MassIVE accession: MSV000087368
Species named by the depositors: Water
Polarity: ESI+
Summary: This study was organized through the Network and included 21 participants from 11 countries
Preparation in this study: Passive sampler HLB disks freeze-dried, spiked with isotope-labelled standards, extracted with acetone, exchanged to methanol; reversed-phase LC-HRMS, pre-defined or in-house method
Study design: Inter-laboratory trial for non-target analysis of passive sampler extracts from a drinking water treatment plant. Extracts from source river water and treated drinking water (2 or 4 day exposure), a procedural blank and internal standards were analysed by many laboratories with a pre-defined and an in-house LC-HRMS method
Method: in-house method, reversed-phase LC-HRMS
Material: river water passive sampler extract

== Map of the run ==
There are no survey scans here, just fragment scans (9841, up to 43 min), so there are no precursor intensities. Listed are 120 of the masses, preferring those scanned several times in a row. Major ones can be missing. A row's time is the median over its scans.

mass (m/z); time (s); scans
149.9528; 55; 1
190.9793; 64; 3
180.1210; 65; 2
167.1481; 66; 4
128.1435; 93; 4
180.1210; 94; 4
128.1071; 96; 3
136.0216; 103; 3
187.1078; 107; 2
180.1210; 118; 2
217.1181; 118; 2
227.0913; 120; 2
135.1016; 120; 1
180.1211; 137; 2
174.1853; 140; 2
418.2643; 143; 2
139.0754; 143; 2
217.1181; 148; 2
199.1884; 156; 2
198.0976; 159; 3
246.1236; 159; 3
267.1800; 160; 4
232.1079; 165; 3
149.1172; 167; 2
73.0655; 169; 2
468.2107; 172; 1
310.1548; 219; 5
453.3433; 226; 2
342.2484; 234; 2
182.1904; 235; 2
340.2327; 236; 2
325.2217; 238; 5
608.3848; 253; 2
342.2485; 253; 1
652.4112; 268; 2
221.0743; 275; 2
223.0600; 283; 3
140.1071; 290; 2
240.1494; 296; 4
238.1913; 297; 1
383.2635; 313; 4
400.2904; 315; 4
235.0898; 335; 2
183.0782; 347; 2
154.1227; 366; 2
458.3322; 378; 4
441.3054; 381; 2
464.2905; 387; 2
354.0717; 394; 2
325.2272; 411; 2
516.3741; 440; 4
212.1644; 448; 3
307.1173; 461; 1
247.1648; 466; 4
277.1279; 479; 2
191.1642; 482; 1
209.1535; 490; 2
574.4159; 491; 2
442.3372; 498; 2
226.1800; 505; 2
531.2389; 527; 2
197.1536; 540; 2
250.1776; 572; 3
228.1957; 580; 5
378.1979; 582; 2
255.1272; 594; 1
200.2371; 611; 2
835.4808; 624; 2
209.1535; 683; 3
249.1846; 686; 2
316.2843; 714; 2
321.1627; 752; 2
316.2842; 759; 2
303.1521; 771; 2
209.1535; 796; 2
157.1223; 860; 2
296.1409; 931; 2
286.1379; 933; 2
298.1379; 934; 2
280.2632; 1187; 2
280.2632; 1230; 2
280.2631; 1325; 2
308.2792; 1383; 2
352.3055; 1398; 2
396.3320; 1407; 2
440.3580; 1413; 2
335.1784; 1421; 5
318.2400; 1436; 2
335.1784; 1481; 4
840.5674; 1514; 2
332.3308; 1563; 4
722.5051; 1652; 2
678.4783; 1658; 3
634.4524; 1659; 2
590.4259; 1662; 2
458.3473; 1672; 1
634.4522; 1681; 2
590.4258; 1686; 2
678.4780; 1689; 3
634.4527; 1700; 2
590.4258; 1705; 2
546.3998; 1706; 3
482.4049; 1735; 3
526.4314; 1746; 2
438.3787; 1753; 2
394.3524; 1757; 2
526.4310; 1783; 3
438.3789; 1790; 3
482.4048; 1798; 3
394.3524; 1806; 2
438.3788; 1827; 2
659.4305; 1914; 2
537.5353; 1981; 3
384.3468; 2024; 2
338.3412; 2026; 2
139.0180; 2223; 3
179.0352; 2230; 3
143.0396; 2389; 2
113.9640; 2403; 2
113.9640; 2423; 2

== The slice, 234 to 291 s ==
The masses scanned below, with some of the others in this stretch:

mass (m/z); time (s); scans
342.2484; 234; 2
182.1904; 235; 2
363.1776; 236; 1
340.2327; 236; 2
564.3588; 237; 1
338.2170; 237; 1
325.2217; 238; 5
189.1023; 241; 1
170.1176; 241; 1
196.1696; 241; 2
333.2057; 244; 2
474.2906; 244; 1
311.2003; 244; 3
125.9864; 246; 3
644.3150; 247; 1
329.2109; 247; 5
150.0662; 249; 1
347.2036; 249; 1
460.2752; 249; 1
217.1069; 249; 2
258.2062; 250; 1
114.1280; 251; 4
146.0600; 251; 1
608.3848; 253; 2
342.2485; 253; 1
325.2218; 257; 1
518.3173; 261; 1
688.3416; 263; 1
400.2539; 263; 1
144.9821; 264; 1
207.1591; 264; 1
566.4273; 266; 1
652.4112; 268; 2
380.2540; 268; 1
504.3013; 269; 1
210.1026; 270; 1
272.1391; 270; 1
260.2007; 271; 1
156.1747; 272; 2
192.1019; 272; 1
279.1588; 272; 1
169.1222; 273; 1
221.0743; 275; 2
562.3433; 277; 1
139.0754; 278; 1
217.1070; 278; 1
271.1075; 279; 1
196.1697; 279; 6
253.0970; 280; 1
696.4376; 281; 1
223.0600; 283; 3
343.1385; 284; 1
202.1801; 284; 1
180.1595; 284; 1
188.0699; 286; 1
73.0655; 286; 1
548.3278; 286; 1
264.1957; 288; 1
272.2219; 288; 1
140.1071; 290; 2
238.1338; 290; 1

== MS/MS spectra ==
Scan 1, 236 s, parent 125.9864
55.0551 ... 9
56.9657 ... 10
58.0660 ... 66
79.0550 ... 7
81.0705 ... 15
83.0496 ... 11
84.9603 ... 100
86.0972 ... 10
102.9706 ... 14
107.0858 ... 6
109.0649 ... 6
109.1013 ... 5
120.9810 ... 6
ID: Unassigned.

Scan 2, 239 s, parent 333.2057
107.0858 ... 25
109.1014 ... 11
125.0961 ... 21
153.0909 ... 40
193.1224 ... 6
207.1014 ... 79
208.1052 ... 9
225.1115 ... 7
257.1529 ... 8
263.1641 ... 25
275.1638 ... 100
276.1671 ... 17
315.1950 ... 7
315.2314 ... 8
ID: Tentatively Cannabichromanon, CCCCCc1cc(O)c2c(c1)OC(C)(C)C(CCC(C)=O)C2=O or a related isomer (C20H28O4, [M+H]+). (p = 0.52). Likely class: Benzopyrans.
Structure candidates for C20H28O4 [M+H]+, most likely first:
Cannabichromanon, CCCCCc1cc(O)c2c(c1)OC(C)(C)C(CCC(C)=O)C2=O: 0.47
other: 0.53
Annotated peaks:
315.1950: C20H27O3+ (loss of H2O)
275.1638: C17H23O3+ (loss of C3H6O)
263.1641: C16H23O3+ (loss of C4H6O)
257.1529: C17H21O2+ (loss of C3H8O2)
225.1115: C12H17O4+ (loss of C8H12)
207.1014: C12H15O3+ (loss of C8H14O)
193.1224: C12H17O2+ (loss of C8H12O2)
153.0909: C9H13O2+ (loss of C11H16O2)
125.0961: C8H13O+
109.1014: C8H13+
107.0858: C8H11+

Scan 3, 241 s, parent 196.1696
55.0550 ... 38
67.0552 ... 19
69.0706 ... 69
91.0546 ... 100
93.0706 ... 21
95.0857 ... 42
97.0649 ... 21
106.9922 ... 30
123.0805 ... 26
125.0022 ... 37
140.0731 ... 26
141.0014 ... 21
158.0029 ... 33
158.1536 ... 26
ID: Best ion formula, uncertain: C12H22NO+. (p = 0.81).
Annotated peaks:
158.1536: C9H20NO+ (loss of C3H2)
123.0805: C8H11O+ (loss of C4H11N)
97.0649: C6H9O+ (loss of C6H13N)
95.0857: C7H11+ (loss of C5H11NO)
93.0706: C7H9+ (loss of C5H13NO)
91.0546: C7H7+
69.0706: C5H9+ (loss of C7H13NO)
67.0552: C5H7+ (loss of C7H15NO)
55.0550: C4H7+ (loss of C8H15NO)

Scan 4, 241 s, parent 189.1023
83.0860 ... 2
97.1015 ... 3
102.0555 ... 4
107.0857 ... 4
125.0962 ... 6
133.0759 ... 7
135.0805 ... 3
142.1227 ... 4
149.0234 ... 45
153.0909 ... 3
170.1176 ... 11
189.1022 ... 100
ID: Best ion formula, uncertain: C11H13N2O+. This spectrum alone may not be enough to confirm it.

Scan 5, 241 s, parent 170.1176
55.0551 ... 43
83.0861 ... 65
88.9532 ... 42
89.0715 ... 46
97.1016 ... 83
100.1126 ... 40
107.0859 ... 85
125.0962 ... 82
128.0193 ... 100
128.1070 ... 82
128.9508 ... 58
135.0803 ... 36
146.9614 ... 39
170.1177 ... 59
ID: Ion formula C9H16NO2+; adduct and structure open. (p = 0.99).
Annotated peaks:
170.1177: C9H16NO2+ (precursor)
135.0803: C9H11O+ (loss of H2O + NH3)
128.1070: C7H14NO+ (loss of C2H2O)
125.0962: C8H13O+ (loss of CH3NO)
107.0859: C8H11+ (loss of CH5NO2)
100.1126: C6H14N+ (loss of C3H2O2)
97.1016: C7H13+ (loss of C2H3NO2)
83.0861: C6H11+ (loss of C3H5NO2)
55.0551: C4H7+ (loss of C5H9NO2)

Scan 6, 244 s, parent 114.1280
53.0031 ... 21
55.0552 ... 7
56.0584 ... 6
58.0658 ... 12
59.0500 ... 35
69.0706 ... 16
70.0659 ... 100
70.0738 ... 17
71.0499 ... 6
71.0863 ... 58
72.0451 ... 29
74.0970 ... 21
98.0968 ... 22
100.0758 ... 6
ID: Best ion formula, uncertain: C7H16N+. (p = 0.67).
Annotated peaks:
98.0968: C6H12N+ (loss of CH4)
74.0970: C4H12N+ (loss of C3H4)
71.0863: C5H11+ (loss of C2H5N)
70.0659: C4H8N+ (loss of C3H8)
69.0706: C5H9+ (loss of C2H7N)
58.0658: C3H8N+ (loss of C4H8)
55.0552: C4H7+ (loss of C3H9N)

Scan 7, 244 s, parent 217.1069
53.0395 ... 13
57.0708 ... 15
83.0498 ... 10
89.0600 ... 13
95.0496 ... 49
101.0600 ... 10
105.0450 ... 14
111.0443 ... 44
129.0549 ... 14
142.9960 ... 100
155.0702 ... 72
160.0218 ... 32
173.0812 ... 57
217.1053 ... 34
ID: Best ion formula, uncertain: C10H17O5+. (p = 0.52).
Annotated peaks:
217.1053: C10H17O5+ (precursor)
173.0812: C8H13O4+ (loss of C2H4O)
155.0702: C8H11O3+ (loss of C2H6O2)
129.0549: C6H9O3+ (loss of C4H8O2)
111.0443: C6H7O2+ (loss of C4H10O3)
101.0600: C5H9O2+ (loss of C5H8O3)
95.0496: C6H7O+ (loss of C4H10O4)
89.0600: C4H9O2+ (loss of C6H8O3)
83.0498: C5H7O+ (loss of C5H10O4)
57.0708: C4H9+ (loss of C6H8O5)
53.0395: C4H5+ (loss of C6H12O5)

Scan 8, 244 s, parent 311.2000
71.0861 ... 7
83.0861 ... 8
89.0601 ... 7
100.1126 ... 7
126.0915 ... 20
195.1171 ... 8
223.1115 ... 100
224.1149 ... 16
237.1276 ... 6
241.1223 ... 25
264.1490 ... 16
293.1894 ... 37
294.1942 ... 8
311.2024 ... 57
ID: Tentatively Cannabinol, CCCCCc1cc(O)c2c(c1)OC(C)(C)c1ccc(C)cc1-2 or a related isomer (C21H26O2, [M+H]+). (p = 0.69).
Structure candidates for C21H26O2 [M+H]+, most likely first:
Cannabinol, CCCCCc1cc(O)c2c(c1)OC(C)(C)c1ccc(C)cc1-2: 0.25
2,4,6-trimethyl-3-pentyl-6H-benzo[c]chromen-1-ol, CCCCCc1c(C)c(O)c2c(c1C)OC(C)c1ccccc1-2: 0.03
other: 0.72
Annotated peaks:
311.2024: C21H27O2+ (precursor)
293.1894: C21H25O+ (loss of H2O)
241.1223: C16H17O2+ (loss of C5H10)
237.1276: C17H17O+ (loss of C4H10O)
223.1115: C16H15O+ (loss of C5H12O)
195.1171: C15H15+ (loss of C6H12O2)
83.0861: C6H11+
71.0861: C5H11+

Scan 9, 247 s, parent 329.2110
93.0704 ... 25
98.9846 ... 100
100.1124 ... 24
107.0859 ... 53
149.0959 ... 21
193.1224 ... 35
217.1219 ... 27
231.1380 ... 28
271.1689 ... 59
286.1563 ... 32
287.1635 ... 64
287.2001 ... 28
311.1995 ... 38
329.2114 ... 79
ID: C21H29O3+; most likely C21H28O3 as [M+H]+. No structure assigned. (p = 0.82). Likely class: Benzopyrans.
Structure candidates for C21H28O3 [M+H]+, most likely first:
CCCCCc1cc(O)c2c(c1)OC(C)(C)C1=C2C(=O)C(C)CC1: 0.08
CCCCCc1cc(O)c2c(c1)OC(C)(C)C1=C2CC(C)CC1=O: 0.08
other: 0.84
Annotated peaks:
329.2114: C21H29O3+ (precursor)
287.2001: C19H27O2+ (loss of C2H2O)
287.1635: C18H23O3+ (loss of C3H6)
286.1563: C18H22O3+•
271.1689: C18H23O2+ (loss of C3H6O)
231.1380: C15H19O2+ (loss of C6H10O)
217.1219: C14H17O2+ (loss of C7H12O)
193.1224: C12H17O2+ (loss of C9H12O)
149.0959: C10H13O+ (loss of C11H16O2)
107.0859: C8H11+
93.0704: C7H9+

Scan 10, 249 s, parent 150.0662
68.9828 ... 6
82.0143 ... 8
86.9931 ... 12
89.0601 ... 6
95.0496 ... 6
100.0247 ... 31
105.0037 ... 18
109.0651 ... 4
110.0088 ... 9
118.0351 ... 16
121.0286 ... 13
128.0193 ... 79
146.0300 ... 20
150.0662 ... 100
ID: Small ions: 109.0651 C7H9O+, 95.0496 C6H7O+, 89.0601 C4H9O2+.

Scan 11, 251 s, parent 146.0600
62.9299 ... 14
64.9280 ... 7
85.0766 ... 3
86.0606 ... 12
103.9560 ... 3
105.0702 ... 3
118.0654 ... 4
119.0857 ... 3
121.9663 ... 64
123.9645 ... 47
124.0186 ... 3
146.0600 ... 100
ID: Best ion formula, uncertain: C9H8NO+. This spectrum alone may not be enough to confirm it. Some main peaks are unassigned, so the spectrum may be mixed.

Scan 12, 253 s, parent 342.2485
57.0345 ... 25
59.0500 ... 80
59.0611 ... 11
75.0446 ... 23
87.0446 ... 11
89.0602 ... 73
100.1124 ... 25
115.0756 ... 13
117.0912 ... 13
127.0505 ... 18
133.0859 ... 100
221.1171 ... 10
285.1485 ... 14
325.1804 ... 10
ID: Ion formula C15H36NO7+; adduct and structure open. A better scan would help confirm this. (p = 0.96).
Annotated peaks:
133.0859: C6H13O3+
117.0912: C6H13O2+
115.0756: C6H11O2+
89.0602: C4H9O2+
87.0446: C4H7O2+
75.0446: C3H7O2+
59.0500: C3H7O+
57.0345: C3H5O+

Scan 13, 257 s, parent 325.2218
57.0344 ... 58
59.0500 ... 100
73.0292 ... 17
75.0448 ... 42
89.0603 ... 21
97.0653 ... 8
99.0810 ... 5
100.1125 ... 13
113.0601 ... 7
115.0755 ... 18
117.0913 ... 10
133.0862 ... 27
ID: C15H33O7+; most likely C15H32O7 as [M+H]+. No structure assigned. A better scan would help confirm this. (p = 0.77).
Annotated peaks:
133.0862: C6H13O3+ (loss of C9H20O4)
117.0913: C6H13O2+
115.0755: C6H11O2+
113.0601: C6H9O2+
99.0810: C6H11O+
97.0653: C6H9O+
89.0603: C4H9O2+
75.0448: C3H7O2+
73.0292: C3H5O2+
59.0500: C3H7O+
57.0344: C3H5O+

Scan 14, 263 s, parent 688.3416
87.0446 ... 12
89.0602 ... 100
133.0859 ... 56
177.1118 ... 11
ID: Best ion formula, uncertain: C26H58NO17S+. (p = 0.61).
Structure candidates for C26H54O17S [M+NH4]+, most likely first:
O=S(=O)(O)OCCOCCOCCOCCOCCOCCOCCOCCOCCOCCOCCOCCOCCO: 0.49
other: 0.51
Annotated peaks:
177.1118: C8H17O4+
133.0859: C6H13O3+
89.0602: C4H9O2+
87.0446: C4H7O2+

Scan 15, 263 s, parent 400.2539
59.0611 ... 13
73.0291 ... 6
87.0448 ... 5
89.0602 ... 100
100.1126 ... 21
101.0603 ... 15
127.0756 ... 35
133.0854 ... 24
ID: Best ion formula, uncertain: C17H38NO9+. (p = 0.65).
Annotated peaks:
133.0854: C6H13O3+
127.0756: C7H11O2+
101.0603: C5H9O2+
89.0602: C4H9O2+
87.0448: C4H7O2+
73.0291: C3H5O2+

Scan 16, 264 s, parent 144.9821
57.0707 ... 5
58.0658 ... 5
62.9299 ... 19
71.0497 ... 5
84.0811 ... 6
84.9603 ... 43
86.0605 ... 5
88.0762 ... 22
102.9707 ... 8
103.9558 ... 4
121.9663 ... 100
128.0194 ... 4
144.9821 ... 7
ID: Reads as iron adduct ion (FeC3H7NO2+). (p = 0.97)

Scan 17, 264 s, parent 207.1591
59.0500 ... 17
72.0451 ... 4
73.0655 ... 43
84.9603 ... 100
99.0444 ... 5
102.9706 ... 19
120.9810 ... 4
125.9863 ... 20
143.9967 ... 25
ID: C10H23O4+; most likely C10H22O4 as [M+H]+. No structure assigned. Some main peaks are unassigned, so the spectrum may be mixed.

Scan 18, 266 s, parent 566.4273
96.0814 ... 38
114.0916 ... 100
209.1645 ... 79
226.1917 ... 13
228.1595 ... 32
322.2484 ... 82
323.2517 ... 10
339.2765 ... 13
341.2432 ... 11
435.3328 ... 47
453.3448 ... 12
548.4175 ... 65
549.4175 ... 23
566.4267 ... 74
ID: Tentatively O=C1CCCCCNC(=O)CCCCCNC(=O)CCCCCNC(=O)CCCCCNC(=O)CCCCCN1 (C30H55N5O5, [M+H]+). (p = 0.57).
Structure candidates for C30H55N5O5 [M+H]+, most likely first:
O=C1CCCCCNC(=O)CCCCCNC(=O)CCCCCNC(=O)CCCCCNC(=O)CCCCCN1: 0.57
other: 0.43
Annotated peaks:
566.4267: C30H56N5O5+ (precursor)
548.4175: C30H54N5O4+ (loss of H2O)
435.3328: C24H43N4O3+ (loss of C6H13NO2)
341.2432: C18H33N2O4+
322.2484: C18H32N3O2+
228.1595: C12H22NO3+
226.1917: C12H24N3O+
209.1645: C12H21N2O+
114.0916: C6H12NO+
96.0814: C6H10N+

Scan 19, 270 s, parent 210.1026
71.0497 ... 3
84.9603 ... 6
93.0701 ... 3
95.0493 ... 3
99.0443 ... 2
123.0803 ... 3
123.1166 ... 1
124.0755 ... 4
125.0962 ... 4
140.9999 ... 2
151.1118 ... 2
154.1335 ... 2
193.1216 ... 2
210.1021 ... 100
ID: Small ions: 123.1166 C9H15+.

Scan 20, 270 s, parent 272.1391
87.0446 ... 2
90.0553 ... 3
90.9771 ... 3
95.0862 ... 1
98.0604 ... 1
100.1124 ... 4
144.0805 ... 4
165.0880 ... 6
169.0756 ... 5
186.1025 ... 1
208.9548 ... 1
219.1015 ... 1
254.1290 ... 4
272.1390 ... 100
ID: C15H18N3O2+; most likely C15H17N3O2 as [M+H]+. No structure assigned. (p = 0.87).
Annotated peaks:
272.1390: C15H18N3O2+ (precursor)
254.1290: C15H16N3O+ (loss of H2O)
186.1025: C11H12N3+ (loss of C4H6O2)
169.0756: C11H9N2+ (loss of C4H9NO2)
144.0805: C10H10N+ (loss of C5H8N2O2)
98.0604: C5H8NO+ (loss of C10H10N2O)
95.0862: C7H11+ (loss of C8H7N3O2)
90.0553: C3H8NO2+ (loss of C12H10N2)
87.0446: C4H7O2+ (loss of C11H11N3)

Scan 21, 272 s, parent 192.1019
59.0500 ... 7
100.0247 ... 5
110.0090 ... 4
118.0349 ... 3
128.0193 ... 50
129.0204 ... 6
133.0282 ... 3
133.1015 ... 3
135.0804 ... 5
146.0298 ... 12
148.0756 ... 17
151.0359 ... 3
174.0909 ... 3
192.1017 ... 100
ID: Best ion formula, uncertain: C11H14NO2+. This spectrum alone may not be enough to confirm it.

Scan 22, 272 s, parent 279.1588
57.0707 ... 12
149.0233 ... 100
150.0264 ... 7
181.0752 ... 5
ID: C16H23O4+; most likely C16H22O4 as [M+H]+. No structure assigned. (p = 0.99). Likely class: Benzene and substituted derivatives.
Annotated peaks:
149.0233: C8H5O3+ (loss of C8H18O)
57.0707: C4H9+

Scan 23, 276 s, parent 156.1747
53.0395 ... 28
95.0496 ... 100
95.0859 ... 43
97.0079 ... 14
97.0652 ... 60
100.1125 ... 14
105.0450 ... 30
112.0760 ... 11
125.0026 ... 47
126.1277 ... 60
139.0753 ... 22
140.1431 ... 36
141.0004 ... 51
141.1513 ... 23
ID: Best ion formula, uncertain: C10H22N+. Some main peaks are unassigned, so the spectrum may be mixed.

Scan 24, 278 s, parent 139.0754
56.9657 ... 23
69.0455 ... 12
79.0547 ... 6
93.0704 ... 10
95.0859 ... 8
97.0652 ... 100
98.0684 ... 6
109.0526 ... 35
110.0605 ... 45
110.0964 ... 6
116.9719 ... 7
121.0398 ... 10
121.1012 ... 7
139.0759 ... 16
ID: C8H11O2+; most likely C8H10O2 as [M+H]+. No structure assigned.

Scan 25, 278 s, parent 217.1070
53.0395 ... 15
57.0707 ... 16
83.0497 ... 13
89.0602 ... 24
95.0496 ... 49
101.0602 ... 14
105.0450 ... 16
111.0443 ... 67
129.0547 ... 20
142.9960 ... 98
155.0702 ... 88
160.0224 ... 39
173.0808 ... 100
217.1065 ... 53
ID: Tentatively Lactone G (AA-DEG), O=C1CCCCC(=O)OCCOCCO1 or a related isomer (C10H16O5, [M+H]+). (p = 0.51).
Structure candidates for C10H16O5 [M+H]+, most likely first:
Lactone G (AA-DEG), O=C1CCCCC(=O)OCCOCCO1: 0.26
other: 0.74
Annotated peaks:
217.1065: C10H17O5+ (precursor)
173.0808: C8H13O4+ (loss of C2H4O)
155.0702: C8H11O3+ (loss of C2H6O2)
129.0547: C6H9O3+ (loss of C4H8O2)
111.0443: C6H7O2+ (loss of C4H10O3)
101.0602: C5H9O2+ (loss of C5H8O3)
95.0496: C6H7O+ (loss of C4H10O4)
89.0602: C4H9O2+ (loss of C6H8O3)
83.0497: C5H7O+ (loss of C5H10O4)
57.0707: C4H9+ (loss of C6H8O5)
53.0395: C4H5+ (loss of C6H12O5)

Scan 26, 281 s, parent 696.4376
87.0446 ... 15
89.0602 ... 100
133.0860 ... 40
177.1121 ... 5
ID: Likely HO-PEG15-OH, OCCOCCOCCOCCOCCOCCOCCOCCOCCOCCOCCOCCOCCOCCOCCO (C30H62O16, [M+NH4]+). (p = 0.89). Likely class: Organooxygen compounds.
Structure candidates for C30H62O16 [M+NH4]+, most likely first:
HO-PEG15-OH, OCCOCCOCCOCCOCCOCCOCCOCCOCCOCCOCCOCCOCCOCCOCCO: 0.89
other: 0.11
Annotated peaks:
177.1121: C8H17O4+ (*CCOCCOCCOCCO)
133.0860: C6H13O3+ (*CCOCCOCCO)
89.0602: C4H9O2+ (*CCOCCO)
87.0446: C4H7O2+

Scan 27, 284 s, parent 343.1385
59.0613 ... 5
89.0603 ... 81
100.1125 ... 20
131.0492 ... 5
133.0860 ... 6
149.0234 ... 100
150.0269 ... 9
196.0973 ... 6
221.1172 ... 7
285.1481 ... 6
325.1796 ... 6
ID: C16H23O8+; most likely C16H22O8 as [M+H]+. No structure assigned. (p = 0.83). Likely class: Benzene and substituted derivatives.
Structure candidates for C16H22O8 [M+H]+, most likely first:
bis[2-(2-hydroxyethoxy)ethyl] benzene-1,4-dicarboxylate, O=C(OCCOCCO)c1ccc(C(=O)OCCOCCO)cc1: 0.10
bis[2-(2-hydroxyethoxy)ethyl] benzene-1,2-dicarboxylate, O=C(OCCOCCO)c1ccccc1C(=O)OCCOCCO: 0.04
other: 0.86
Annotated peaks:
221.1172: C13H17O3+ (loss of C3H6O5)
149.0234: C8H5O3+ (loss of C8H18O5)
133.0860: C6H13O3+
131.0492: C9H7O+
89.0603: C4H9O2+

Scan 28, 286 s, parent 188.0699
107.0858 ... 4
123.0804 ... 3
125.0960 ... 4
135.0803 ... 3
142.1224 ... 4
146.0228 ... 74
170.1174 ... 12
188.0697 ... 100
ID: Likely Deethylatrazine, CC(C)Nc1nc(N)nc(Cl)n1 (C6H10ClN5, [M+H]+). (p = 0.86). Likely class: Triazines.
Structure candidates for C6H10ClN5 [M+H]+, most likely first:
Deethylatrazine, CC(C)Nc1nc(N)nc(Cl)n1: 0.86
other: 0.14

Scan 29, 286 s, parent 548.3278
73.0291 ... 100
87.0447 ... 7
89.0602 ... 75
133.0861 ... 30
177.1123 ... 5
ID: C23H50NO13+; most likely C23H46O13 as [M+NH4]+. No structure assigned. (p = 0.88).
Structure candidates for C23H46O13 [M+NH4]+, most likely first:
O=COCCOCCOCCOCCOCCOCCOCCOCCOCCOCCOCCO (in silico): 0.20
other: 0.80
Annotated peaks:
177.1123: C8H17O4+
133.0861: C6H13O3+
89.0602: C4H9O2+
87.0447: C4H7O2+
73.0291: C3H5O2+

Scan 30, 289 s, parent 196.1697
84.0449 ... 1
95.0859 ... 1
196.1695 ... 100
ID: Ion formula C12H22NO+; adduct and structure open. (p = 0.99).
Annotated peaks:
196.1695: C12H22NO+ (precursor)
95.0859: C7H11+ (loss of C5H11NO)
84.0449: C4H6NO+ (loss of C8H16)

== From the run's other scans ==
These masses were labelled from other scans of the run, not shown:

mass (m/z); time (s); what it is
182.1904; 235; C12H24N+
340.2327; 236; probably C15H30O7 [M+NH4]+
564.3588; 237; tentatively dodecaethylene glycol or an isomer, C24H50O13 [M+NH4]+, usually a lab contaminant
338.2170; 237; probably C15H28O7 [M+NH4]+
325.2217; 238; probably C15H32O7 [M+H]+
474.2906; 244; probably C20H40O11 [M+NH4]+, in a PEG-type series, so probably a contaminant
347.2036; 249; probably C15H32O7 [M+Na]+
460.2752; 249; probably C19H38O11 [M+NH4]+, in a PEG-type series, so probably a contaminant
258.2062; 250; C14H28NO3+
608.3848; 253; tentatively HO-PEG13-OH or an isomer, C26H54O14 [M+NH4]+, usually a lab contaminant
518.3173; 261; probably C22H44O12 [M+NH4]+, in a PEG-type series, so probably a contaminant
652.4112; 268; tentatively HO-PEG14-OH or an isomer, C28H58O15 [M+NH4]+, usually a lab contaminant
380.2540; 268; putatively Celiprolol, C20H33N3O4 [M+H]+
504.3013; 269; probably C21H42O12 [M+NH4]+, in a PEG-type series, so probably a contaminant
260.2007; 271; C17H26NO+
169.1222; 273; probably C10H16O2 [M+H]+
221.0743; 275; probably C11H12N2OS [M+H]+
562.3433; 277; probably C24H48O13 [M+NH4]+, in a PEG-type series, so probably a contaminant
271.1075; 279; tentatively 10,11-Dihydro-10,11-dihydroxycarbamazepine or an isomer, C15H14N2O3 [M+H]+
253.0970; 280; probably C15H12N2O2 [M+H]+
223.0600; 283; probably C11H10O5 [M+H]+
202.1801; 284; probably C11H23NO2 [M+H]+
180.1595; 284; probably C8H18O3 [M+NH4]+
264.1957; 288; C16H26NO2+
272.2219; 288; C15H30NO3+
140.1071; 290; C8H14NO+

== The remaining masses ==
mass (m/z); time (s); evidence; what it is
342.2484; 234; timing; probably [M+NH4]+ of the molecule that gives 325.2217 (C15H32O7)
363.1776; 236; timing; probably [M+K]+ of the molecule that gives 325.2217 (C15H32O7)
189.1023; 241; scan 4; tentatively C11H13N2O+
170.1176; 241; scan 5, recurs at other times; C9H16NO2+ (perhaps background, or a peak's tail)
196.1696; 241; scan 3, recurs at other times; tentatively C12H22NO+ (perhaps background, or a peak's tail)
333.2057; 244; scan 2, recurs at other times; tentatively Cannabichromanon or an isomer, C20H28O4 [M+H]+ (perhaps background, or a peak's tail)
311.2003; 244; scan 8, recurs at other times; tentatively Cannabinol or an isomer, C21H26O2 [M+H]+ (perhaps background, or a peak's tail)
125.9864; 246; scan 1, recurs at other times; not assigned (perhaps background, or a peak's tail)
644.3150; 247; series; probably a PEG-type polymer or detergent, one of a series 44.026 Da apart in neutral mass
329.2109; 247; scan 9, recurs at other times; probably C21H28O3 [M+H]+ (perhaps background, or a peak's tail)
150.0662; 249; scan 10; not assigned
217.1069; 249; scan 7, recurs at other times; tentatively C10H17O5+ (perhaps background, or a peak's tail)
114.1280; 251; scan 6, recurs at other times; tentatively C7H16N+ (perhaps background, or a peak's tail)
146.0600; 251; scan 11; tentatively C9H8NO+ (the spectrum may be mixed)
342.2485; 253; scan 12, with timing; probably [M+NH4]+ of the molecule that gives 325.2218 (C15H32O7)
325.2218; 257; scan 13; probably C15H32O7 [M+H]+
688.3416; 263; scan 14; tentatively C26H58NO17S+, in a PEG-type series, so probably a contaminant
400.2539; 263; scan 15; tentatively C17H38NO9+
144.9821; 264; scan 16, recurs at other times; probably an iron adduct ion (perhaps background, or a peak's tail)
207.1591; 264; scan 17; probably C10H22O4 [M+H]+ (the spectrum may be mixed)
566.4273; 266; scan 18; tentatively O=C1CCCCCNC(=O)CCCCCNC(=O)CCCCCNC(=O)CCCCCNC(=O)CCCCCN1, C30H55N5O5 [M+H]+, usually a lab contaminant
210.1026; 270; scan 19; not assigned
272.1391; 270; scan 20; probably C15H17N3O2 [M+H]+
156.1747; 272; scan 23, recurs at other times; tentatively C10H22N+ (the spectrum may be mixed) (perhaps background, or a peak's tail)
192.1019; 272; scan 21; tentatively C11H14NO2+
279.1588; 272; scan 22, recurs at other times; probably C16H22O4 [M+H]+ (perhaps background, or a peak's tail)
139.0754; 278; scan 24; probably C8H10O2 [M+H]+
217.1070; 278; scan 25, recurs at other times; tentatively Lactone G (AA-DEG) or an isomer, C10H16O5 [M+H]+, usually a lab contaminant (perhaps background, or a peak's tail)
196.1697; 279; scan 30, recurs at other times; C12H22NO+ (perhaps background, or a peak's tail)
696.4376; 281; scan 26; likely HO-PEG15-OH, C30H62O16 [M+NH4]+, usually a lab contaminant
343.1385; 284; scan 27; probably C16H22O8 [M+H]+
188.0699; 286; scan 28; likely Deethylatrazine, C6H10ClN5 [M+H]+
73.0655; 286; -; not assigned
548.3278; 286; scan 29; probably C23H46O13 [M+NH4]+, in a PEG-type series, so probably a contaminant
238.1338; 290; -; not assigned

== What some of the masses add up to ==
- At 238 s, 3 masses probably come from one molecule, C15H32O7: 325.2217 [M+H]+, 342.2484 [M+NH4]+ and 363.1776 [M+K]+.
- At 257 s, 2 masses probably come from one molecule, C15H32O7: 325.2218 [M+H]+ and 342.2485 [M+NH4]+.